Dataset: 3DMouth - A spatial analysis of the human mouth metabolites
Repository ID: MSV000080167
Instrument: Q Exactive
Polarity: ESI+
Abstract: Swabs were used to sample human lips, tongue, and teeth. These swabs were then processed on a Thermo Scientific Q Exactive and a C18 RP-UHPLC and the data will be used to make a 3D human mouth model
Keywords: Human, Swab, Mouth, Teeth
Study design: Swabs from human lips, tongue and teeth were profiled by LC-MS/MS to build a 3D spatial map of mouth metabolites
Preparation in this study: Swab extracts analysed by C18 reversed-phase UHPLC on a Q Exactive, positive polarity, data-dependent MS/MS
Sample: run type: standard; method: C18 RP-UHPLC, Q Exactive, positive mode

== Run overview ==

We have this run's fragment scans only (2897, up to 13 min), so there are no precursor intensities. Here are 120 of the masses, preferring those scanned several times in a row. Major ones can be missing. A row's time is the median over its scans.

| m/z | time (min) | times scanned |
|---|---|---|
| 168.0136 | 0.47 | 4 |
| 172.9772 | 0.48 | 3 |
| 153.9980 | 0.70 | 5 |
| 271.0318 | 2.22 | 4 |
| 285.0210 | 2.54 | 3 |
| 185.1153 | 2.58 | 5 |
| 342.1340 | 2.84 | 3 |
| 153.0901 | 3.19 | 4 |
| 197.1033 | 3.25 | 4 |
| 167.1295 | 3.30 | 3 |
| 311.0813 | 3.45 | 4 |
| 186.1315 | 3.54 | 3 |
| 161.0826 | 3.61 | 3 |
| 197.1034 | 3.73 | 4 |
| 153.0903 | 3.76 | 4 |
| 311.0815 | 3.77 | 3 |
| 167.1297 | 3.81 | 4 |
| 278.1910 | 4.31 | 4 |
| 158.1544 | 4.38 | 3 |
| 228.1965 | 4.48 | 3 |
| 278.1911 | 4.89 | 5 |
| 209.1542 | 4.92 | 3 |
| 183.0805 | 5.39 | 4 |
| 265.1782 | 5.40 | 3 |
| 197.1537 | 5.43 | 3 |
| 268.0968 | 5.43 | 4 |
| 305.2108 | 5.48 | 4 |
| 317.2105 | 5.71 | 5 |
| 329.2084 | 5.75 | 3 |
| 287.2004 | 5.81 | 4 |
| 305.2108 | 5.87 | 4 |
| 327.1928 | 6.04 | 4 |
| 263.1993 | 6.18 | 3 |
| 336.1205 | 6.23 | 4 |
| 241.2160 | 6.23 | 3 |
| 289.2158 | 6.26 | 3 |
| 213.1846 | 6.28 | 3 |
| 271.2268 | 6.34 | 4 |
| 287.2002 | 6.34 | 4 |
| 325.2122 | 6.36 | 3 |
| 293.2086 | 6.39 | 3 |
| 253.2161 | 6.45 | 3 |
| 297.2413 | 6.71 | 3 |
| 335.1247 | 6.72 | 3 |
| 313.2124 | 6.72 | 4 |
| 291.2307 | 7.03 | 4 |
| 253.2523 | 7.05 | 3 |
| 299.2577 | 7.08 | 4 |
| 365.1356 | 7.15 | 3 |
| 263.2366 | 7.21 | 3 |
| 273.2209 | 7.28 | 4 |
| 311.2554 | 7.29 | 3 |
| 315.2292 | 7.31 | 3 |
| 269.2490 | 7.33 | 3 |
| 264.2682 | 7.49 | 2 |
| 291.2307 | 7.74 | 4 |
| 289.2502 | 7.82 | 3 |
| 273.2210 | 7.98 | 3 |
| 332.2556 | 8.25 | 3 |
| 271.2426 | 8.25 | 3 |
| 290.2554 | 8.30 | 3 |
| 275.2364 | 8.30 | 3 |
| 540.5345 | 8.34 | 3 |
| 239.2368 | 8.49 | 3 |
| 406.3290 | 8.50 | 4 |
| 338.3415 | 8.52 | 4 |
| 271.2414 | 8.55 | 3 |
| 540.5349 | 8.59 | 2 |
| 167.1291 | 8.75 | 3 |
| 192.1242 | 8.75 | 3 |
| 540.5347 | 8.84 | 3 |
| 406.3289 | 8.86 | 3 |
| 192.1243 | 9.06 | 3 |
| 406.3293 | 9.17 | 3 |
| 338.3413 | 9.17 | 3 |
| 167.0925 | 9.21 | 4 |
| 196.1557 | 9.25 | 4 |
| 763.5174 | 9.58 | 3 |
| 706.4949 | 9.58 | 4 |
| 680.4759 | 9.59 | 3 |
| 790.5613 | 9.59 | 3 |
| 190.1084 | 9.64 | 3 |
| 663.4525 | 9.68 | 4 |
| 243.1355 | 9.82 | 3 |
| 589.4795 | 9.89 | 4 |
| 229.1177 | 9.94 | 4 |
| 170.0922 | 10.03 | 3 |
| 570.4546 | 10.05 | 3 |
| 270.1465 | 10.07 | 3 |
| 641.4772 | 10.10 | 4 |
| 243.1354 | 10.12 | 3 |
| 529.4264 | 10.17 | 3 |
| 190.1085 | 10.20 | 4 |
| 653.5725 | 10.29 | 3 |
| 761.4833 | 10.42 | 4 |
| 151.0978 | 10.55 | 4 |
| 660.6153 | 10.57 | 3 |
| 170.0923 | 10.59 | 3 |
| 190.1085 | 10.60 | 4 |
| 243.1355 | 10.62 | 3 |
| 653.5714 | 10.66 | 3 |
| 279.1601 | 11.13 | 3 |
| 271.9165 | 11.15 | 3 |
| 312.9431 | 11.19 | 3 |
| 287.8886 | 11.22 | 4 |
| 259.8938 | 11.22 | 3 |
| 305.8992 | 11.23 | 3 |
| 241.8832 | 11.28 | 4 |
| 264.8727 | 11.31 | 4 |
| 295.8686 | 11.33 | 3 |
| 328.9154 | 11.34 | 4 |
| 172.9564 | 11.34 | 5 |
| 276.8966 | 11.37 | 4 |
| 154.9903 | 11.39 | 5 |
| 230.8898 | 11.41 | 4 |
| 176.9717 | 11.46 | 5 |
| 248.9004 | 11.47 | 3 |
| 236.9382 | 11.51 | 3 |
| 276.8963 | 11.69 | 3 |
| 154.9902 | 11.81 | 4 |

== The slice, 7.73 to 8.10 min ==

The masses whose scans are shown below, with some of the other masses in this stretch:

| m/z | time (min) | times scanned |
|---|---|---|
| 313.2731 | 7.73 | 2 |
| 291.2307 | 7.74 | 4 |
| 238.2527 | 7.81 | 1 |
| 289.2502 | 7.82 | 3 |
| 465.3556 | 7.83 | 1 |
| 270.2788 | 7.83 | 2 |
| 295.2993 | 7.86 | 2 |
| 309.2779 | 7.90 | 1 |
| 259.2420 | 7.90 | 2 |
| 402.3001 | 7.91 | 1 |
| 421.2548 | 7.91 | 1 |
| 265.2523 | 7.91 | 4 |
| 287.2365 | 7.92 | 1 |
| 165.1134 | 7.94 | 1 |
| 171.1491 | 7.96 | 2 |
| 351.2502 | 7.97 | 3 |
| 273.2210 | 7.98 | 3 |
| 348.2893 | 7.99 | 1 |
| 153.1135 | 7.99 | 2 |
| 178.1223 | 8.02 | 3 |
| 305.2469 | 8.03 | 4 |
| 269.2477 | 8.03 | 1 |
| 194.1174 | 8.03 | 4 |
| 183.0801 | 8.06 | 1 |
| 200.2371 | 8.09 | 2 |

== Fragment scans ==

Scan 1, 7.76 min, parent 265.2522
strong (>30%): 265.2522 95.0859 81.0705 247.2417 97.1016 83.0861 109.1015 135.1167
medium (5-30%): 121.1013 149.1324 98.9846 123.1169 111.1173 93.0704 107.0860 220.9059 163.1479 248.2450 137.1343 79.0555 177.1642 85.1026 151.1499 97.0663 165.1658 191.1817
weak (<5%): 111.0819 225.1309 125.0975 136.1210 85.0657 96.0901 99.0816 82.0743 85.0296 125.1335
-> The ion is C18H33O+. Estimated probability 1.00. Class: Fatty Acyls.
Fragment ions: m/z 265.2522 precursor | m/z 177.1642 C13H21+ loss of C5H12O | m/z 163.1479 C12H19+ | m/z 149.1324 C11H17+ | m/z 135.1167 C10H15+ | m/z 125.1335 C9H17+ | m/z 125.0975 C8H13O+ | m/z 123.1169 C9H15+ | m/z 121.1013 C9H13+ | m/z 111.1173 C8H15+ | m/z 111.0819 C7H11O+ | m/z 109.1015 C8H13+ | m/z 107.0860 C8H11+ | m/z 99.0816 C6H11O+ | m/z 97.1016 C7H13+ | m/z 95.0859 C7H11+ | m/z 93.0704 C7H9+ | m/z 85.0657 C5H9O+ | m/z 83.0861 C6H11+ | m/z 81.0705 C6H9+

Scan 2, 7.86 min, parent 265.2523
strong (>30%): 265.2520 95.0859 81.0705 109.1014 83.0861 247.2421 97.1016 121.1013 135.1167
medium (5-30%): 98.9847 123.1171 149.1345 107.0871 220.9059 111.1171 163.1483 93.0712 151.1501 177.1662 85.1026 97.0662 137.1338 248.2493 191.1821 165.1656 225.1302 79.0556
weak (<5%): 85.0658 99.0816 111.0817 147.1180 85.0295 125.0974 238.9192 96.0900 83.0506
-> The ion is C18H33O+. Estimated probability 1.00.
Fragment ions: m/z 265.2520 precursor | m/z 247.2421 C18H31+ loss of H2O | m/z 163.1483 C12H19+ | m/z 137.1338 C10H17+ | m/z 135.1167 C10H15+ | m/z 125.0974 C8H13O+ | m/z 123.1171 C9H15+ | m/z 121.1013 C9H13+ | m/z 111.1171 C8H15+ | m/z 111.0817 C7H11O+ | m/z 109.1014 C8H13+ | m/z 99.0816 C6H11O+ | m/z 97.1016 C7H13+ | m/z 95.0859 C7H11+ | m/z 93.0712 C7H9+ | m/z 85.0658 C5H9O+ | m/z 83.0861 C6H11+ | m/z 81.0705 C6H9+

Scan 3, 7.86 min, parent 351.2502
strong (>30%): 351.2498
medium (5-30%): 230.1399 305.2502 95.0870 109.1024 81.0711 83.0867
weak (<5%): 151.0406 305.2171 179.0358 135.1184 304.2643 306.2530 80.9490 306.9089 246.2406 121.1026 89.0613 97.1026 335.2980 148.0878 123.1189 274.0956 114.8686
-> The ion is C19H36NaO4+. This ion alone may not settle the call.

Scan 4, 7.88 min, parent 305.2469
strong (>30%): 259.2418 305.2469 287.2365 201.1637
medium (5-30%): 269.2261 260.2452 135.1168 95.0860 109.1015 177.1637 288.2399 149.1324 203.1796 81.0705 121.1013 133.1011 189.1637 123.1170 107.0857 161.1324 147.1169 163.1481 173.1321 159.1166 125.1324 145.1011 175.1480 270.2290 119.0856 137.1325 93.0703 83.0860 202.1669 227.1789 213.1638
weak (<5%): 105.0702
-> C20H33O2+; most likely C20H32O2 as [M+H]+. No structure assigned.

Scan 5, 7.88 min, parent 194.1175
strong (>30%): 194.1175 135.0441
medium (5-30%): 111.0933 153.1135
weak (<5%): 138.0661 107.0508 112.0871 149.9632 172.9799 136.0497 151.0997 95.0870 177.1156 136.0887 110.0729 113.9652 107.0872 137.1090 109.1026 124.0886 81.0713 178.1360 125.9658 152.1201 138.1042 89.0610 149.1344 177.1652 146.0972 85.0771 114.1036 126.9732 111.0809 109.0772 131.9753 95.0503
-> The ion is C11H16NO2+. This scan alone may not settle the call. Estimated probability 0.95.
Fragment ions: m/z 194.1175 precursor | m/z 135.0441 C8H7O2+ loss of C3H9N

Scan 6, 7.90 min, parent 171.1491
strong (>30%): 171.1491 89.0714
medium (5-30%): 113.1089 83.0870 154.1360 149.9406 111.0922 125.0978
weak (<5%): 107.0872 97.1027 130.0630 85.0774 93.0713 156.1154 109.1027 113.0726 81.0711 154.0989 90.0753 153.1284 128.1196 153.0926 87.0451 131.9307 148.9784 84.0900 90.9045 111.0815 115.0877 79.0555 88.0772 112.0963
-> C9H19N2O+; most likely C9H18N2O as [M+H]+. No structure assigned. Estimated probability 0.82.
Fragment ions: m/z 171.1491 precursor | m/z 111.0922 C6H11N2+ loss of C3H8O | m/z 89.0714 C3H9N2O+ loss of C6H10 | m/z 81.0711 C6H9+ loss of C3H10N2O

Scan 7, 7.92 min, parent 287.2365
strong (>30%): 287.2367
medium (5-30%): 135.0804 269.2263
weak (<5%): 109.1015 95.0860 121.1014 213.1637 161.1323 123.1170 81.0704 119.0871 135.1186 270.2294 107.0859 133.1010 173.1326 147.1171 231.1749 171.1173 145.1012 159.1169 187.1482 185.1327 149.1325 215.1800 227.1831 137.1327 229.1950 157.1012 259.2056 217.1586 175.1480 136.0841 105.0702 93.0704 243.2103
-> The ion is C20H31O+. Estimated probability 1.00.
Fragment ions: m/z 287.2367 precursor | m/z 269.2263 C20H29+ loss of H2O | m/z 259.2056 C18H27O+ loss of C2H4 | m/z 231.1749 C16H23O+ loss of C4H8 | m/z 229.1950 C17H25+ loss of C3H6O | m/z 217.1586 C15H21O+ loss of C5H10 | m/z 215.1800 C16H23+ loss of C4H8O | m/z 213.1637 C16H21+ loss of C4H10O | m/z 187.1482 C14H19+ | m/z 185.1327 C14H17+ | m/z 175.1480 C13H19+ | m/z 173.1326 C13H17+ | m/z 171.1173 C13H15+ | m/z 161.1323 C12H17+ | m/z 159.1169 C12H15+ | m/z 157.1012 C12H13+ | m/z 149.1325 C11H17+ | m/z 147.1171 C11H15+ | m/z 145.1012 C11H13+ | m/z 137.1327 C10H17+ | m/z 135.0804 C9H11O+ | m/z 133.1010 C10H13+ | m/z 123.1170 C9H15+ | m/z 121.1014 C9H13+ | m/z 109.1015 C8H13+ | m/z 107.0859 C8H11+ | m/z 105.0702 C8H9+ | m/z 95.0860 C7H11+ | m/z 93.0704 C7H9+ | m/z 81.0704 C6H9+

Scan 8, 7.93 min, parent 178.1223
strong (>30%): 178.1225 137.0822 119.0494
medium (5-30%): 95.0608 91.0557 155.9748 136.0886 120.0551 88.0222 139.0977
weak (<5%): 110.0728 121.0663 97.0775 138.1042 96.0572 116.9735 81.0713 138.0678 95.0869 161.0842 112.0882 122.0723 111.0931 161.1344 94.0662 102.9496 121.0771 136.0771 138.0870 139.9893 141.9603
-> Ion formula probably C11H16NO+. The call may need more than this one scan.

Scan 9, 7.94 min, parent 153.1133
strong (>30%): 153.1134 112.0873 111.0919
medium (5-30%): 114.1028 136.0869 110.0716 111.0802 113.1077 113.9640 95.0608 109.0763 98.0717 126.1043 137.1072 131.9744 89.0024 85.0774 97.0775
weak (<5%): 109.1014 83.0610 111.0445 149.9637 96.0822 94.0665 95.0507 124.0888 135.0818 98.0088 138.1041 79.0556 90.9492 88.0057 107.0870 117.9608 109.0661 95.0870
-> The ion is C7H13N4+. Estimated probability 1.00.
Fragment ions: m/z 153.1134 precursor | m/z 136.0869 C7H10N3+ loss of NH3 | m/z 114.1028 C5H12N3+ loss of C2HN | m/z 113.1077 C6H13N2+ loss of CN2 | m/z 112.0873 C5H10N3+ loss of C2H3N | m/z 111.0919 C6H11N2+ loss of CH2N2 | m/z 110.0716 C5H8N3+ loss of C2H5N | m/z 109.0763 C6H9N2+ loss of CH4N2 | m/z 98.0717 C4H8N3+ loss of C3H5N | m/z 95.0608 C5H7N2+ loss of C2H6N2 | m/z 83.0610 C4H7N2+ loss of C3H6N2

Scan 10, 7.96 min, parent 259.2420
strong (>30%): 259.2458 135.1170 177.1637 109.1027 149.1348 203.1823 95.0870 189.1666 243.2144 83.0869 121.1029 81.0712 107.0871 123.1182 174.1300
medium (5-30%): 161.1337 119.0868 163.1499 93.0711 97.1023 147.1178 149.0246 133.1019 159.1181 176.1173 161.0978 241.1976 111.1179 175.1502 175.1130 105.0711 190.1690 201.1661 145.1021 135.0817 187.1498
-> The ion is C19H31+. This scan alone may not settle the call.

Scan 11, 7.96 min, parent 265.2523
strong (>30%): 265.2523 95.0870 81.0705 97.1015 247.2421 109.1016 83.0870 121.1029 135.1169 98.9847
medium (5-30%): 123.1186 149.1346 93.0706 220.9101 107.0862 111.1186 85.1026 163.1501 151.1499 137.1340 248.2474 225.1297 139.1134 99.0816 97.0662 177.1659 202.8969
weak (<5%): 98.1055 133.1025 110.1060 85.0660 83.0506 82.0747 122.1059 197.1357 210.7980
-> The ion is C18H33O+. This scan alone may not settle the call.

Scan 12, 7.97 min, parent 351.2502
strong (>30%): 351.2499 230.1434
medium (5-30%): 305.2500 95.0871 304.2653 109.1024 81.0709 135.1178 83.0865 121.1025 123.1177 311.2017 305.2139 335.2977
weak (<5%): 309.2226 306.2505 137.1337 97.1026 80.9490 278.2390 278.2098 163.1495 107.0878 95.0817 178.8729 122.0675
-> The ion is C19H36NaO4+. This ion alone may not settle the call.

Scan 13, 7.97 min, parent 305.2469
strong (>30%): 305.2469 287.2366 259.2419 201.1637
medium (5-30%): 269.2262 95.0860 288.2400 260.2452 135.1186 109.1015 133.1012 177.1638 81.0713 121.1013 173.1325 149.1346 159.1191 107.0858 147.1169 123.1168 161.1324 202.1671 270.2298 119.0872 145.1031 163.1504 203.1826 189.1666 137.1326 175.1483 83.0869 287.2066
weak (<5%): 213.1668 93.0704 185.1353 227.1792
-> C20H33O2+; most likely C20H32O2 as [M+H]+. No structure assigned.

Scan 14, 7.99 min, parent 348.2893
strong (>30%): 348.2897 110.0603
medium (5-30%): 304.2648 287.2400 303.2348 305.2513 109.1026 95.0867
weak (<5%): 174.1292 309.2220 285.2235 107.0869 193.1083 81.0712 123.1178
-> The ion is C22H38NO2+. Estimated probability 1.00.
Fragment ions: m/z 348.2897 precursor | m/z 304.2648 C20H34NO+ loss of C2H4O | m/z 285.2235 C20H29O+ | m/z 174.1292 C12H16N+ | m/z 123.1178 C9H15+ | m/z 110.0603 C6H8NO+ | m/z 109.1026 C8H13+ | m/z 107.0869 C8H11+ | m/z 95.0867 C7H11+ | m/z 81.0712 C6H9+

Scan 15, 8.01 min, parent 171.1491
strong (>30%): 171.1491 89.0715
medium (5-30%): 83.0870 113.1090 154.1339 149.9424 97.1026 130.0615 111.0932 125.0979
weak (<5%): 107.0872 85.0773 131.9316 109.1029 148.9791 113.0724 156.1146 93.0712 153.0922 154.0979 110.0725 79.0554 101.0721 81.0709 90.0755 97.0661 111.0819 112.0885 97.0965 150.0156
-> Ion formula probably C9H19N2O+. Estimated probability 0.67.
Fragment ions: m/z 171.1491 precursor | m/z 93.0712 C7H9+ | m/z 89.0715 C3H9N2O+ loss of C6H10 | m/z 85.0773 C4H9N2+ loss of C5H10O

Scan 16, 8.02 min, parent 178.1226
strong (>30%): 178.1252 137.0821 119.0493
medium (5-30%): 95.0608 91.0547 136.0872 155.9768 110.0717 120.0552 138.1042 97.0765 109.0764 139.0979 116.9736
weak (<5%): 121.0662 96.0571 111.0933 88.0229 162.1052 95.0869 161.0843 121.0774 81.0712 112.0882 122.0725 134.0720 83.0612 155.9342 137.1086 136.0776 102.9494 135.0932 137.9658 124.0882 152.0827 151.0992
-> Neutral losses: C3H9N to 119.0493. Low-mass fragments fit 139.0979 C6H11N4+, 136.0872 C7H10N3+, 110.0717 C5H8N3+, 109.0764 C6H9N2+, 91.0547 C7H7+. Possible markers: 91.0547 (benzyl or tropylium).

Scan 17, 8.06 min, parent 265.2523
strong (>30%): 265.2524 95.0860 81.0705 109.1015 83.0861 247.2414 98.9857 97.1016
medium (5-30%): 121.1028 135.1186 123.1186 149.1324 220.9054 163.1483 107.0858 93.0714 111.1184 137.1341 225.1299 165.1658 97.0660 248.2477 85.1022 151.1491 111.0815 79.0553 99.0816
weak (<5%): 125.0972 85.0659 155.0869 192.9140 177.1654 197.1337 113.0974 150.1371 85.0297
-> The ion is C18H33O+. Estimated probability 0.98. Class: Fatty Acyls. This scan alone may not settle the call.
Fragment ions: m/z 265.2524 precursor | m/z 177.1654 C13H21+ loss of C5H12O | m/z 163.1483 C12H19+ | m/z 151.1491 C11H19+ | m/z 149.1324 C11H17+ | m/z 125.0972 C8H13O+ | m/z 113.0974 C7H13O+ | m/z 111.0815 C7H11O+ | m/z 109.1015 C8H13+ | m/z 107.0858 C8H11+ | m/z 99.0816 C6H11O+ | m/z 97.1016 C7H13+ | m/z 97.0660 C6H9O+ | m/z 95.0860 C7H11+ | m/z 85.1022 C6H13+ | m/z 85.0659 C5H9O+ | m/z 83.0861 C6H11+ | m/z 81.0705 C6H9+ | m/z 79.0553 C6H7+

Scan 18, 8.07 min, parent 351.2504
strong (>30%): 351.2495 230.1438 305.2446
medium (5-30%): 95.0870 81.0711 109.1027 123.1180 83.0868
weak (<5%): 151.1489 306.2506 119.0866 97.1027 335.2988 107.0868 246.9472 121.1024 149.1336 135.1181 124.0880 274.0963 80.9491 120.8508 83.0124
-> Low-mass fragments fit 151.1489 C11H19+, 149.1336 C11H17+, 123.1180 C9H15+, 119.0866 C9H11+, 83.0124 C4H3O2+.

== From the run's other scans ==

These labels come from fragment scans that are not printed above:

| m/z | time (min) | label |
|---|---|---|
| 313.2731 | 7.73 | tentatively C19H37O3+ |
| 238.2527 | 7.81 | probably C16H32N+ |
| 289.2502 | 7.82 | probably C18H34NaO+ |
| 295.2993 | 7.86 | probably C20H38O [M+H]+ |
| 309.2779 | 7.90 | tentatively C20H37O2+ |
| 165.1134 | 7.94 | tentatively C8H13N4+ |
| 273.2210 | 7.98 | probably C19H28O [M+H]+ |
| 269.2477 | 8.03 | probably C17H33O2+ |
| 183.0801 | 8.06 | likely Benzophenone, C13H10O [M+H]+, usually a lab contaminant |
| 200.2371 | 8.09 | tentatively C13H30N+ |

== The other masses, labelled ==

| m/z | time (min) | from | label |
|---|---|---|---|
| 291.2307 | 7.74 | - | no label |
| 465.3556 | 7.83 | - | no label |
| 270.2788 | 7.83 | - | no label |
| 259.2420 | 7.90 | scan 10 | probably C19H31+ |
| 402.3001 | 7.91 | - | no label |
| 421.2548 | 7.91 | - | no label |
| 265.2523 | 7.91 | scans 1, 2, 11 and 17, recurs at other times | C18H33O+ (perhaps background, or a peak's tail) |
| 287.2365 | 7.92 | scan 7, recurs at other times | C20H31O+ (perhaps background, or a peak's tail) |
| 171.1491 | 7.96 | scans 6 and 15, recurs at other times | probably C9H18N2O [M+H]+ (perhaps background, or a peak's tail) |
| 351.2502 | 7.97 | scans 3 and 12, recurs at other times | probably C19H36NaO4+ (perhaps background, or a peak's tail) |
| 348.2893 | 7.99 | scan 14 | C22H38NO2+ |
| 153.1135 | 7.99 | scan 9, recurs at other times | C7H13N4+ (perhaps background, or a peak's tail) |
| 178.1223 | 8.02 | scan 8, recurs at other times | tentatively C11H16NO+ (perhaps background, or a peak's tail) |
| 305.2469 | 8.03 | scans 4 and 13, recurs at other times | probably C20H32O2 [M+H]+ (perhaps background, or a peak's tail) |
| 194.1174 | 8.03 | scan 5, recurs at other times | probably C11H16NO2+ (perhaps background, or a peak's tail) |